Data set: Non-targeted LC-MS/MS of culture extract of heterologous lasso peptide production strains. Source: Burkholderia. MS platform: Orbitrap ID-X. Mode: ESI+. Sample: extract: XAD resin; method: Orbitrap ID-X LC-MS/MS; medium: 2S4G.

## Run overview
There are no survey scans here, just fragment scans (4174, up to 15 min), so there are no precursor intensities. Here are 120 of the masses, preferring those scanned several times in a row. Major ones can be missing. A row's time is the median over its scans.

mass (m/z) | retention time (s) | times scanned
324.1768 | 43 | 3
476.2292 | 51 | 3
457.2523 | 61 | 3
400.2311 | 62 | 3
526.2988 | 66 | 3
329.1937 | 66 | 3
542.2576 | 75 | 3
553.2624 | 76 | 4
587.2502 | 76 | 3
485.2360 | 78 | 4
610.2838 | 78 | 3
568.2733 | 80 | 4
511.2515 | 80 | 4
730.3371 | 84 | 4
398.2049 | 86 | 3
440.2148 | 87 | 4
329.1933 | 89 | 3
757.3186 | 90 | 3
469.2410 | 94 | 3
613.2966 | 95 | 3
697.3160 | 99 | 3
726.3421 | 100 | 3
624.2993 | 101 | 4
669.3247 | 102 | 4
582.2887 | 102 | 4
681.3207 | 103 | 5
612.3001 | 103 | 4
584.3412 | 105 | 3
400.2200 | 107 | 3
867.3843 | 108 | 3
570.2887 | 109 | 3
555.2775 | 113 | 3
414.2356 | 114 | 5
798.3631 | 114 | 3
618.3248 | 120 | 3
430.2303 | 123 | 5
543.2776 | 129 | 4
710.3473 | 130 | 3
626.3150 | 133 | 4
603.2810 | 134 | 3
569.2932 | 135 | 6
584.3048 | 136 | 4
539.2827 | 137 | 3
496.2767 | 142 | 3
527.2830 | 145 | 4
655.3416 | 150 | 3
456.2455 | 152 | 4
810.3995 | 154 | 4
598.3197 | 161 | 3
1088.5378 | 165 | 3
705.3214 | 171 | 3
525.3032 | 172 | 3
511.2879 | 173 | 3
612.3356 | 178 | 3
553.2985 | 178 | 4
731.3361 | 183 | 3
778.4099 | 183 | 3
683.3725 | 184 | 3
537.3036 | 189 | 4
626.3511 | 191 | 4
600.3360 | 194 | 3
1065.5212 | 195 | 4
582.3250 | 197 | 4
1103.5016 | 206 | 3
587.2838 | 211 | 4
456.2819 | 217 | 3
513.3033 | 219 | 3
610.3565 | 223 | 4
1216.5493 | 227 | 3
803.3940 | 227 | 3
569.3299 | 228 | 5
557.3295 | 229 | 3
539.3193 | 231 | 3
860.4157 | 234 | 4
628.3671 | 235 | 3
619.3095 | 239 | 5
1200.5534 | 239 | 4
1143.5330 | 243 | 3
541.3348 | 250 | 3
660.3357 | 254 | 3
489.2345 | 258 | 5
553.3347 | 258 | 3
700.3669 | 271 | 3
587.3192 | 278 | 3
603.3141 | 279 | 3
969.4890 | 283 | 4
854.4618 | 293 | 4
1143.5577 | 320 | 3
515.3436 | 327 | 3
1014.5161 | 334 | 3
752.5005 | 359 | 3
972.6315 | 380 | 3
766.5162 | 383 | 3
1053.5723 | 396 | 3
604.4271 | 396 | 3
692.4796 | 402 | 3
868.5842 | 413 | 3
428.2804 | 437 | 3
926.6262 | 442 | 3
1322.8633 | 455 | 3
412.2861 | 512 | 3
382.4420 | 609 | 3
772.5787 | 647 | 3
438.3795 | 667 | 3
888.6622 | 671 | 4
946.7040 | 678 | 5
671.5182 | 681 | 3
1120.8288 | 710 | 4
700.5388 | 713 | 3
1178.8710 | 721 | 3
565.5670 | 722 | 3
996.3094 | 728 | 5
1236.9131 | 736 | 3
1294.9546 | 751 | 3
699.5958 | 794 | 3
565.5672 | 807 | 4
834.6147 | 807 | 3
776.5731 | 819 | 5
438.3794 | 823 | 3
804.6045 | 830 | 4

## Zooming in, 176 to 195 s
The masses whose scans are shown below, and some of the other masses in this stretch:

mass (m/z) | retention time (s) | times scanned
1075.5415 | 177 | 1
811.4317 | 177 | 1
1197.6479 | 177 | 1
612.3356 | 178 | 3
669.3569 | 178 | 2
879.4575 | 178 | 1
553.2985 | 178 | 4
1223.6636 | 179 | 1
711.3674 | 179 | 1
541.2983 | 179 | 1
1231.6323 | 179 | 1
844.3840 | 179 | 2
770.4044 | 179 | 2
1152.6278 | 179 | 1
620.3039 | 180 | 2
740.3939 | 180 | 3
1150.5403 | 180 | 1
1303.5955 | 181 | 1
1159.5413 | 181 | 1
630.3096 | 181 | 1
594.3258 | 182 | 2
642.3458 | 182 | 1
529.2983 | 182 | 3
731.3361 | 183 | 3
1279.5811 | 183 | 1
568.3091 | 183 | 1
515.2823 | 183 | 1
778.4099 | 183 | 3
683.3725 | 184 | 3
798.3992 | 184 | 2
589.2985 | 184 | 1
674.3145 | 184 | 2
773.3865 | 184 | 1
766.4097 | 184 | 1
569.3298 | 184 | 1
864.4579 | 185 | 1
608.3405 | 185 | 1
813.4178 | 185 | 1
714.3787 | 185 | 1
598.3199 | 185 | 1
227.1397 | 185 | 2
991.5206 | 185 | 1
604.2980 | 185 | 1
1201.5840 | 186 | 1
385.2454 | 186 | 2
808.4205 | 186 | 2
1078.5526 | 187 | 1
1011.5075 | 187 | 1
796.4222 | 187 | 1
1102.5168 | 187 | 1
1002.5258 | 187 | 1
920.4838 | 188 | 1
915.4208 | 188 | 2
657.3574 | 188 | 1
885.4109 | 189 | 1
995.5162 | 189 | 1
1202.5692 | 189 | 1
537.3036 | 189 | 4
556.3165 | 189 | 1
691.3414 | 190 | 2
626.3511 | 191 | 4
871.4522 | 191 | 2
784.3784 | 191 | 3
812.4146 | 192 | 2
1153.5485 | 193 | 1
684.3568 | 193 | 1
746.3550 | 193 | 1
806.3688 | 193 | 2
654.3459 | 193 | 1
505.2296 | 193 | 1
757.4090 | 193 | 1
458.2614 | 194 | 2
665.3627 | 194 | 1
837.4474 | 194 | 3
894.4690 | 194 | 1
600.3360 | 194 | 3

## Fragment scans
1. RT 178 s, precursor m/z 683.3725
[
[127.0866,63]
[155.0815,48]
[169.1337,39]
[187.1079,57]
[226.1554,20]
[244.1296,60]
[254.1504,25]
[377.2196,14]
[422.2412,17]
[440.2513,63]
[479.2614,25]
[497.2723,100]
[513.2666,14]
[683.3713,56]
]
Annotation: Likely formula C30H50N8O10 ([M+H]+, ion C30H51N8O10+). A better scan would help confirm this. (p = 0.78).
Structure candidates for C30H50N8O10 [M+H]+, most likely first:
CC(C)C(N)C(=O)NCC(=O)N1CCCC1C(=O)NC(C(=O)NCC(=O)N1CCCC1C(=O)NC(C(=O)NCC(=O)O)C(C)C)C(C)O (in silico), p=13%
other, p=87%
Peak formulas, by exact mass:
169.1337 C9H17N2O+
187.1079 C8H15N2O3+
226.1554 C11H20N3O2+
244.1296 C10H18N3O4+
254.1504 C12H20N3O3+
377.2196 C19H29N4O4+
422.2412 C20H32N5O5+
440.2513 C20H34N5O6+
497.2723 C22H37N6O7+
513.2666 C22H37N6O8+
683.3713 precursor

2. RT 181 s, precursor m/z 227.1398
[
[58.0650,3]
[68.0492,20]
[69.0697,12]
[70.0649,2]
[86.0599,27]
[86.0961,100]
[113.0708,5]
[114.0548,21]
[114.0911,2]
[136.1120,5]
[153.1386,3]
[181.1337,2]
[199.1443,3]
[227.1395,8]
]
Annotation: Level 3: C11H18N2O3 | [M+H]+ | cyclo(L-Leu-L-4-Hyp) or isomer | C1(O)CC2C(=O)NC(CC(C)C)C(=O)N2C1. Compound class: Organic acids and derivatives / Carboxylic acids and derivatives.
Peak formulas, by exact mass:
68.0492 C4H6N+
86.0599 C4H8NO+
86.0961 C5H12N+
114.0548 C5H8NO2+
114.0911 C6H12NO+
136.1120 C9H14N+ loss of C2H5NO3
153.1386 C9H17N2+ loss of C2H2O3
181.1337 C10H17N2O+ loss of CH2O2
199.1443 C10H19N2O2+ loss of CO
227.1395 precursor

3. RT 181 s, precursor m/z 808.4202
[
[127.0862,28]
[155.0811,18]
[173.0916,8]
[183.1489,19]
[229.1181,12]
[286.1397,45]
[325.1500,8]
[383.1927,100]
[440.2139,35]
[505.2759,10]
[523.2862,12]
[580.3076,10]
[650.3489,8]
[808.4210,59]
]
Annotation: By mass alone: 173.0916 C7H13N2O3+. Formula: undetermined. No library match.

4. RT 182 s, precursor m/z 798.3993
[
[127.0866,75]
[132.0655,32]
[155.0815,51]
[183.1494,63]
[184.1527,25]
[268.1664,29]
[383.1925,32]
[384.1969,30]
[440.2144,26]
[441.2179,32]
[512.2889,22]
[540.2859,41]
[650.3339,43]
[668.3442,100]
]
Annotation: By mass alone: 132.0655 C5H10NO3+. Formula: undetermined. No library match.

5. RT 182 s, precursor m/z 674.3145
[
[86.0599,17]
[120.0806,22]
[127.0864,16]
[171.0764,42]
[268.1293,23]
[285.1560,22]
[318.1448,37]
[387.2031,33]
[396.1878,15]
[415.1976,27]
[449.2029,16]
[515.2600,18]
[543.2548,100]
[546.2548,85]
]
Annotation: Likely formula C31H43N7O10 ([M+H]+, ion C31H44N7O10+). (p = 0.96). Class: Polypeptides.
Peak formulas, by exact mass:
86.0599 C4H8NO+
120.0806 C8H10N+
171.0764 C7H11N2O3+
268.1293 C12H18N3O4+
285.1560 C12H21N4O4+
318.1448 C16H20N3O4+
449.2029 C21H29N4O7+
543.2548 C26H35N6O7+
546.2548 C26H36N5O8+

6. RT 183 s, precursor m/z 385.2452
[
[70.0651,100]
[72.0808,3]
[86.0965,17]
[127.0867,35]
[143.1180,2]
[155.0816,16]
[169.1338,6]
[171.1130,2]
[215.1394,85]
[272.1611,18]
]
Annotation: Likely formula C18H32N4O5 ([M+H]+, ion C18H33N4O5+). (p = 0.99). Class: Polypeptides.
Structure candidates for C18H32N4O5 [M+H]+, most likely first:
CC(C)CC(N)C(=O)NCC(=O)N1CCCC1C(=O)NC(C(=O)O)C(C)C (in silico), p=11%
CCC(C)C(N)C(=O)NCC(=O)N1CCCC1C(=O)NC(C(=O)O)C(C)C (in silico), p=9%
other, p=80%
Peak formulas, by exact mass:
70.0651 C4H8N+
86.0965 C5H12N+
169.1338 C9H17N2O+
215.1394 C10H19N2O3+
272.1611 C12H22N3O4+

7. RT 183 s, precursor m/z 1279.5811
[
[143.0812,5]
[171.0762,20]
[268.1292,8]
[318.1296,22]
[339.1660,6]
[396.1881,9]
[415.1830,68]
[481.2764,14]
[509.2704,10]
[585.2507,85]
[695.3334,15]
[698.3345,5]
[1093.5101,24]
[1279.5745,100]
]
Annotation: By mass alone: 171.0762 C7H11N2O3+, 143.0812 C6H11N2O2+. Formula: undetermined. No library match.

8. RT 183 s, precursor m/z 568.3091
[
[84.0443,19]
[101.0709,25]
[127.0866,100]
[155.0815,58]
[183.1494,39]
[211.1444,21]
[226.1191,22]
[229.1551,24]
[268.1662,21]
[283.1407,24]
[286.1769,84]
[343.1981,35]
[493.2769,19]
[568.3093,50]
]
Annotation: Likely formula C25H41N7O8 ([M+H]+, ion C25H42N7O8+). (p = 0.94). Class: Polypeptides.
Peak formulas, by exact mass:
84.0443 C4H6NO+
101.0709 C4H9N2O+
183.1494 C10H19N2O+
211.1444 C11H19N2O2+
226.1191 C10H16N3O3+
229.1551 C11H21N2O3+
268.1662 C13H22N3O3+
283.1407 C12H19N4O4+
343.1981 C15H27N4O5+
493.2769 C23H37N6O6+ loss of C2H5NO2
568.3093 precursor

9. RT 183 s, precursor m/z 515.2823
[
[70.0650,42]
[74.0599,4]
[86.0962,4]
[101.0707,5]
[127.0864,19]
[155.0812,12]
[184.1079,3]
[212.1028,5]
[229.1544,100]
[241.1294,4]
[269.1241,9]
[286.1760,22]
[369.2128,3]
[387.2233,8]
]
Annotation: Likely formula C22H38N6O8 ([M+H]+, ion C22H39N6O8+). (p = 0.76).
Peak formulas, by exact mass:
70.0650 C4H8N+
74.0599 C3H8NO+
101.0707 C4H9N2O+
212.1028 C9H14N3O3+
229.1544 C11H21N2O3+
286.1760 C13H24N3O4+
387.2233 C17H31N4O6+

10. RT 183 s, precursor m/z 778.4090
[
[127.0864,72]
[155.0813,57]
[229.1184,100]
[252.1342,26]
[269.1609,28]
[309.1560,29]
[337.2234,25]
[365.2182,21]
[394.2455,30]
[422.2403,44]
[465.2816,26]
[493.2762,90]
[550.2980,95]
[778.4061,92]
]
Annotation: Likely formula C35H55N9O11 ([M+H]+, ion C35H56N9O11+). (p = 0.73). Class: Polypeptides. A better scan would help confirm this.
Peak formulas, by exact mass:
229.1184 C10H17N2O4+
252.1342 C12H18N3O3+
269.1609 C12H21N4O3+
778.4061 precursor

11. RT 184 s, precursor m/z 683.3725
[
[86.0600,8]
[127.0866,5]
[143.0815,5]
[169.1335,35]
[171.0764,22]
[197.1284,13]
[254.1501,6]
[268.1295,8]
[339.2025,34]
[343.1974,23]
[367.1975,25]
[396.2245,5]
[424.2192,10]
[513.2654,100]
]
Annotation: Ion formula probably C30H51N8O10+. (p = 0.63).
Peak formulas, by exact mass:
86.0600 C4H8NO+
143.0815 C6H11N2O2+
169.1335 C9H17N2O+
171.0764 C7H11N2O3+
197.1284 C10H17N2O2+
254.1501 C12H20N3O3+
268.1295 C12H18N3O4+
513.2654 C22H37N6O8+

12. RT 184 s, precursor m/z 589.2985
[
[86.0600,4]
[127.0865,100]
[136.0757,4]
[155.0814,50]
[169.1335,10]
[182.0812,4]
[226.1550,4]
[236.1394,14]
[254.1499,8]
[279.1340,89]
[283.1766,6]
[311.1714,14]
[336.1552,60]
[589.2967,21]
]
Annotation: Likely formula C28H40N6O8 ([M+H]+, ion C28H41N6O8+). (p = 0.99).
Peak formulas, by exact mass:
86.0600 C4H8NO+
169.1335 C9H17N2O+
226.1550 C11H20N3O2+
236.1394 C12H18N3O2+
254.1499 C12H20N3O3+
279.1340 C14H19N2O4+
283.1766 C13H23N4O3+
336.1552 C16H22N3O5+
589.2967 precursor

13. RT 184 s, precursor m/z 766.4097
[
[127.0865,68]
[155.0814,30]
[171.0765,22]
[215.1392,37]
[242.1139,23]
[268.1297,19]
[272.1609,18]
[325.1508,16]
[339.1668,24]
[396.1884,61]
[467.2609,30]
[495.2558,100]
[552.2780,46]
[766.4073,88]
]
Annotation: By mass alone: 171.0765 C7H11N2O3+. Formula: undetermined. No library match.

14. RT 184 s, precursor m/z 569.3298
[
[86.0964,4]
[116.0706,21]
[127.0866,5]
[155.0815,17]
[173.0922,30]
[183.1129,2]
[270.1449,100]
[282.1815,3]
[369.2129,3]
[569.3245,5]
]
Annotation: Ion formula probably C26H45N6O8+. (p = 0.86). Class: Polypeptides.
Peak formulas, by exact mass:
86.0964 C5H12N+
116.0706 C5H10NO2+
173.0922 C7H13N2O3+
270.1449 C12H20N3O4+
569.3245 precursor

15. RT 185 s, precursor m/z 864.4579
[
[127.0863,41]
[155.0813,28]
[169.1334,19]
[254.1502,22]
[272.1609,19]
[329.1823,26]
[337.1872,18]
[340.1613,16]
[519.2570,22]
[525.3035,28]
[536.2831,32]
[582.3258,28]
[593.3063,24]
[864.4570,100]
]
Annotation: Formula: undetermined. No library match.

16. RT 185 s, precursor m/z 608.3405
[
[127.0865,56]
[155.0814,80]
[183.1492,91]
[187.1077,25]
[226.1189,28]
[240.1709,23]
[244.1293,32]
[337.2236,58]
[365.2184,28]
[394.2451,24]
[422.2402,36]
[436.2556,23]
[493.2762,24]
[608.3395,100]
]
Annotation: Likely formula C28H45N7O8 ([M+H]+, ion C28H46N7O8+). (p = 0.96). Class: Polypeptides.
Peak formulas, by exact mass:
183.1492 C10H19N2O+
187.1077 C8H15N2O3+
226.1189 C10H16N3O3+
240.1709 C12H22N3O2+
244.1293 C10H18N3O4+
422.2402 C20H32N5O5+
436.2556 C21H34N5O5+
493.2762 C23H37N6O6+
608.3395 precursor

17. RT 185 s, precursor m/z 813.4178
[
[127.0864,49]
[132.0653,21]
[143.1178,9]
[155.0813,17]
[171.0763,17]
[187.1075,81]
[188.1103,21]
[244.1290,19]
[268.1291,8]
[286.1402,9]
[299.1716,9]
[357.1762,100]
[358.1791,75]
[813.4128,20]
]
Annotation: By mass alone: 171.0763 C7H11N2O3+, 143.1178 C7H15N2O+, 132.0653 C5H10NO3+. Formula: undetermined. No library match.

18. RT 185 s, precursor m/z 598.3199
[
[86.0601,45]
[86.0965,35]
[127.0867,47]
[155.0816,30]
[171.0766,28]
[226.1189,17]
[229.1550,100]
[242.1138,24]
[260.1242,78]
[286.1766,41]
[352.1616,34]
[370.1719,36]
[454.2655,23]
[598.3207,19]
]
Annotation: Likely formula C26H43N7O9 ([M+H]+, ion C26H44N7O9+). A better scan would help confirm this. (p = 0.71).
Peak formulas, by exact mass:
86.0601 C4H8NO+
86.0965 C5H12N+
171.0766 C7H11N2O3+
226.1189 C10H16N3O3+
229.1550 C11H21N2O3+
242.1138 C10H16N3O4+
260.1242 C10H18N3O5+
370.1719 C15H24N5O6+
454.2655 C21H36N5O6+
598.3207 precursor

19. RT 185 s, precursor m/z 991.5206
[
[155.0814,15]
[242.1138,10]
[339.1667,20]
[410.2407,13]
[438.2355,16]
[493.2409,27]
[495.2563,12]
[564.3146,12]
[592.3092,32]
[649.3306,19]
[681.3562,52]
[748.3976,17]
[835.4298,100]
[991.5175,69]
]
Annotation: Ion formula probably C44H71N12O14+. (p = 0.52).
Peak formulas, by exact mass:
242.1138 C10H16N3O4+
991.5175 precursor

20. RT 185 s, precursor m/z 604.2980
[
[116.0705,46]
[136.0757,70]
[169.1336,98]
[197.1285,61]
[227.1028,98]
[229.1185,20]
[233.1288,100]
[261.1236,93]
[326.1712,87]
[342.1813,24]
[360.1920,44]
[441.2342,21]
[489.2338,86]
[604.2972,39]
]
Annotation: [M+H]+ of C29H41N5O9; probably beta-casochemotide-1, CC(C)C(NC(=O)C1CCCN1C(=O)C(N)Cc1ccc(O)cc1)C(=O)NC(CCC(=O)O)C(=O)N1CCCC1C(=O)O or a near isomer. (p = 0.79). Class: Polypeptides.
Peak formulas, by exact mass:
116.0705 C5H10NO2+
136.0757 C8H10NO+
169.1336 C9H17N2O+
197.1285 C10H17N2O2+
227.1028 C10H15N2O4+
229.1185 C10H17N2O4+
233.1288 C13H17N2O2+
261.1236 C14H17N2O3+
326.1712 C15H24N3O5+
342.1813 C19H24N3O3+
360.1920 C19H26N3O4+
441.2342 C20H33N4O7+
489.2338 C24H33N4O7+
604.2972 precursor

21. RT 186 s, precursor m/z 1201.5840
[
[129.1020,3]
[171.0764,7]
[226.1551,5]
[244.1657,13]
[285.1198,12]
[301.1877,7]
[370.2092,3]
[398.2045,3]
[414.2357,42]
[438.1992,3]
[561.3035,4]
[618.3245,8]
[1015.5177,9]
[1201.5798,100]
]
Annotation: By mass alone: 171.0764 C7H11N2O3+. Formula: undetermined. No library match.

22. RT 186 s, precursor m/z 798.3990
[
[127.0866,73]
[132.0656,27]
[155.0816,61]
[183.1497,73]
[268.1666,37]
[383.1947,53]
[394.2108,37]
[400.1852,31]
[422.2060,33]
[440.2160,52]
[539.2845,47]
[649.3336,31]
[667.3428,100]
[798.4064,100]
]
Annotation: By mass alone: 132.0656 C5H10NO3+. Formula: undetermined. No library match.

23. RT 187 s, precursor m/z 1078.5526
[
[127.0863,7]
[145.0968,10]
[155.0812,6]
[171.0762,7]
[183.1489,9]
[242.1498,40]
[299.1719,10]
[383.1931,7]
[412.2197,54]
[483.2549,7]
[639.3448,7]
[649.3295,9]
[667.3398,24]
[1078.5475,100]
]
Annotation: By mass alone: 171.0762 C7H11N2O3+, 145.0968 C6H13N2O2+. Formula: undetermined. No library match.

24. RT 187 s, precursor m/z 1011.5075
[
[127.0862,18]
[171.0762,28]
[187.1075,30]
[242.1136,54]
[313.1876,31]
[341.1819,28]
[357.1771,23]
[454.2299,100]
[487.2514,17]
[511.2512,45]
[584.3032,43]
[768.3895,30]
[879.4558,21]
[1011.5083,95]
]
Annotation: By mass alone: 171.0762 C7H11N2O3+. Formula: undetermined. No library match.

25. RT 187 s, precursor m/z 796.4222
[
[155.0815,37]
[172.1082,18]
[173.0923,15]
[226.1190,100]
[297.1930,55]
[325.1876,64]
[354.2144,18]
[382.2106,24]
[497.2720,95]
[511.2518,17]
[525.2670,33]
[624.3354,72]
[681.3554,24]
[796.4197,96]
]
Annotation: By mass alone: 173.0923 C7H13N2O3+, 172.1082 C7H14N3O2+. Formula: undetermined. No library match.

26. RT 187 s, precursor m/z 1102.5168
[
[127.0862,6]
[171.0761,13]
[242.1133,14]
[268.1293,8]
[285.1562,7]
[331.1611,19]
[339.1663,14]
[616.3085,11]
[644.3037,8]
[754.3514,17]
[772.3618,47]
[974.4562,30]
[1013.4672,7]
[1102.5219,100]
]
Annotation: By mass alone: 171.0761 C7H11N2O3+. Formula: undetermined. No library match.

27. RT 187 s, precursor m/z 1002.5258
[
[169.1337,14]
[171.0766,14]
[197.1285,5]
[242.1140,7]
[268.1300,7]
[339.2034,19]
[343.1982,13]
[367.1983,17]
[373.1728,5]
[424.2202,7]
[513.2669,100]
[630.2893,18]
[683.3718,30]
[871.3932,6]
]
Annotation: By mass alone: 171.0766 C7H11N2O3+, 169.1337 C9H17N2O+. Formula: undetermined. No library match.

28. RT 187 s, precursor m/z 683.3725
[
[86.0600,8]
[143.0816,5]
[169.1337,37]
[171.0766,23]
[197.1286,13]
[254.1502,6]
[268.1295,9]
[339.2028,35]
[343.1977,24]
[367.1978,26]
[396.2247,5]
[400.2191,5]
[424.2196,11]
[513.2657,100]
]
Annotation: Ion formula probably C30H51N8O10+. (p = 0.63).
Peak formulas, by exact mass:
86.0600 C4H8NO+
143.0816 C6H11N2O2+
169.1337 C9H17N2O+
171.0766 C7H11N2O3+
197.1286 C10H17N2O2+
254.1502 C12H20N3O3+
268.1295 C12H18N3O4+
513.2657 C22H37N6O8+

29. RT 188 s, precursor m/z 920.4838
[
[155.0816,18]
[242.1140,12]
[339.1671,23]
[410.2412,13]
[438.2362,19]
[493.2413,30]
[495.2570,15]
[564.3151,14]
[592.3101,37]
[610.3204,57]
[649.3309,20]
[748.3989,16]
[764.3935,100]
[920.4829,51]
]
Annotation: Formula: undetermined. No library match.

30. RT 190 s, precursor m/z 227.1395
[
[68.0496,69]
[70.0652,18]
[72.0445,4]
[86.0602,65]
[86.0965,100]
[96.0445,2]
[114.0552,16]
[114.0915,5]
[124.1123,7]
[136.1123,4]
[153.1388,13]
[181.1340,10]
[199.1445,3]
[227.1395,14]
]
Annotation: Level 3: C11H18N2O3 | [M+H]+ | cyclo(L-Leu-L-4-Hyp) or isomer | CC(C)CC1NC(=O)C2CC(O)CN2C1=O. Class: Carboxylic acids and derivatives.
Peak formulas, by exact mass:
68.0496 C4H6N+
86.0602 C4H8NO+
86.0965 C5H12N+
114.0552 C5H8NO2+
114.0915 C6H12NO+
136.1123 C9H14N+ loss of C2H5NO3
153.1388 C9H17N2+ loss of C2H2O3
181.1340 C10H17N2O+ loss of CH2O2
199.1445 C10H19N2O2+ loss of CO
227.1395 precursor

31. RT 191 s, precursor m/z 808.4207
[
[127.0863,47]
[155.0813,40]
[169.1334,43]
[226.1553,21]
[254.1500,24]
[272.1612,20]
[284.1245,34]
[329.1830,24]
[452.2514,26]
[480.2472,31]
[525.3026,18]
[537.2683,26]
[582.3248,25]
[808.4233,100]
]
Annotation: Formula: undetermined. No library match.

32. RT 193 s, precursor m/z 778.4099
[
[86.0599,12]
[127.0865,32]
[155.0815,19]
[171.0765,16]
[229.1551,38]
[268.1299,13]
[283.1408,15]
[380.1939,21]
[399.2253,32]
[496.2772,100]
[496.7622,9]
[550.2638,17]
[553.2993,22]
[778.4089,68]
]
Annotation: Likely formula C35H55N9O11 ([M+H]+, ion C35H56N9O11+). (p = 0.81). Class: Polypeptides.
Peak formulas, by exact mass:
86.0599 C4H8NO+
171.0765 C7H11N2O3+
229.1551 C11H21N2O3+
778.4089 precursor

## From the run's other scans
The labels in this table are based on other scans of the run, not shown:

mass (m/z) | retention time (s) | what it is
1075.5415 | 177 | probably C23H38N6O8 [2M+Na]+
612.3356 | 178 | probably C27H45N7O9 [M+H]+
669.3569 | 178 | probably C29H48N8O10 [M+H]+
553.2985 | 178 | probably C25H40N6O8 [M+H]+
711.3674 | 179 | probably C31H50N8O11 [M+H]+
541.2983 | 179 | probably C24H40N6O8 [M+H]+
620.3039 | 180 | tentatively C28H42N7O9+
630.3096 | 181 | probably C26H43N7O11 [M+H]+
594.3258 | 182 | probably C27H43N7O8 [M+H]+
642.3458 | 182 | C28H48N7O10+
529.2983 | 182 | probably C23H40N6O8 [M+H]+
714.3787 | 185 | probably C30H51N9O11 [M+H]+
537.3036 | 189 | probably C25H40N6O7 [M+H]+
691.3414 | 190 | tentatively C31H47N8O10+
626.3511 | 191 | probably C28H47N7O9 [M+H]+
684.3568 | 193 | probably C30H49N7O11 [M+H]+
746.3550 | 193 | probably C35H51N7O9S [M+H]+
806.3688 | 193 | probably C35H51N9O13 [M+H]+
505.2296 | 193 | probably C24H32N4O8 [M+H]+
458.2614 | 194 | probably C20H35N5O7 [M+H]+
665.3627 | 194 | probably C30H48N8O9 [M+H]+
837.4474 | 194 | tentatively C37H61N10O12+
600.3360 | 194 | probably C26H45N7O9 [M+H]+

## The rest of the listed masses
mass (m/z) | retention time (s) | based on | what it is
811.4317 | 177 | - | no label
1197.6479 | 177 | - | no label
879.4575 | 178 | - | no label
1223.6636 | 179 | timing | probably [2M+H]+ of the molecule that gives 612.3356 (C27H45N7O9)
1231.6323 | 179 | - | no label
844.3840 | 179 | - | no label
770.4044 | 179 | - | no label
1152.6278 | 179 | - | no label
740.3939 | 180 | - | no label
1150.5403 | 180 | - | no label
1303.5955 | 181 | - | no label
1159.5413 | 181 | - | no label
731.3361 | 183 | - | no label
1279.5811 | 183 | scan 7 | no label
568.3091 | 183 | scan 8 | probably C25H41N7O8 [M+H]+
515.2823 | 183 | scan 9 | probably C22H38N6O8 [M+H]+
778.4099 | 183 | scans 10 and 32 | probably C35H55N9O11 [M+H]+
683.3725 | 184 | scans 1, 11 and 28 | probably C30H50N8O10 [M+H]+
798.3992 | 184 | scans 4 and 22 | no label
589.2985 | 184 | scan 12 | probably C28H40N6O8 [M+H]+
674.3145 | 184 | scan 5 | probably C31H43N7O10 [M+H]+
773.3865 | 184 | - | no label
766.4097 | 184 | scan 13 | no label
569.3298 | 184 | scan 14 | tentatively C26H45N6O8+
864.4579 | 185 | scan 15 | no label
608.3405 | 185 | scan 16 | probably C28H45N7O8 [M+H]+
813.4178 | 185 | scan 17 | no label
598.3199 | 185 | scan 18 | probably C26H43N7O9 [M+H]+
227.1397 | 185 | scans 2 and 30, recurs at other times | tentatively cyclo(L-Leu-L-4-Hyp) or an isomer, C11H18N2O3 [M+H]+ (perhaps background, or a peak's tail)
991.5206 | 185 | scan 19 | tentatively C44H71N12O14+
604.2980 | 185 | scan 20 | likely beta-casochemotide-1 or an isomer, C29H41N5O9 [M+H]+
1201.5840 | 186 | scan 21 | no label
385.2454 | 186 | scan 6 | probably C18H32N4O5 [M+H]+
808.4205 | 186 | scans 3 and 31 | no label
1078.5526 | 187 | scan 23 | no label
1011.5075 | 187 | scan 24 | no label
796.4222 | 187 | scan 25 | no label
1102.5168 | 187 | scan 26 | no label
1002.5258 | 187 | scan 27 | no label
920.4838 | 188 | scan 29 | no label
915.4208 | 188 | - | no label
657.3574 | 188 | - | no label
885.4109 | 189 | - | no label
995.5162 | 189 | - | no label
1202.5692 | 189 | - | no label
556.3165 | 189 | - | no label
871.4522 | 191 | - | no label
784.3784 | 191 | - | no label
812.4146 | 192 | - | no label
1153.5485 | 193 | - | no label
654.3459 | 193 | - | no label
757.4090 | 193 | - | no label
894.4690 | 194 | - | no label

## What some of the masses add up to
- At 178 s, 2 masses probably come from one molecule, C27H45N7O9: 612.3356 [M+H]+ and 1223.6636 [2M+H]+.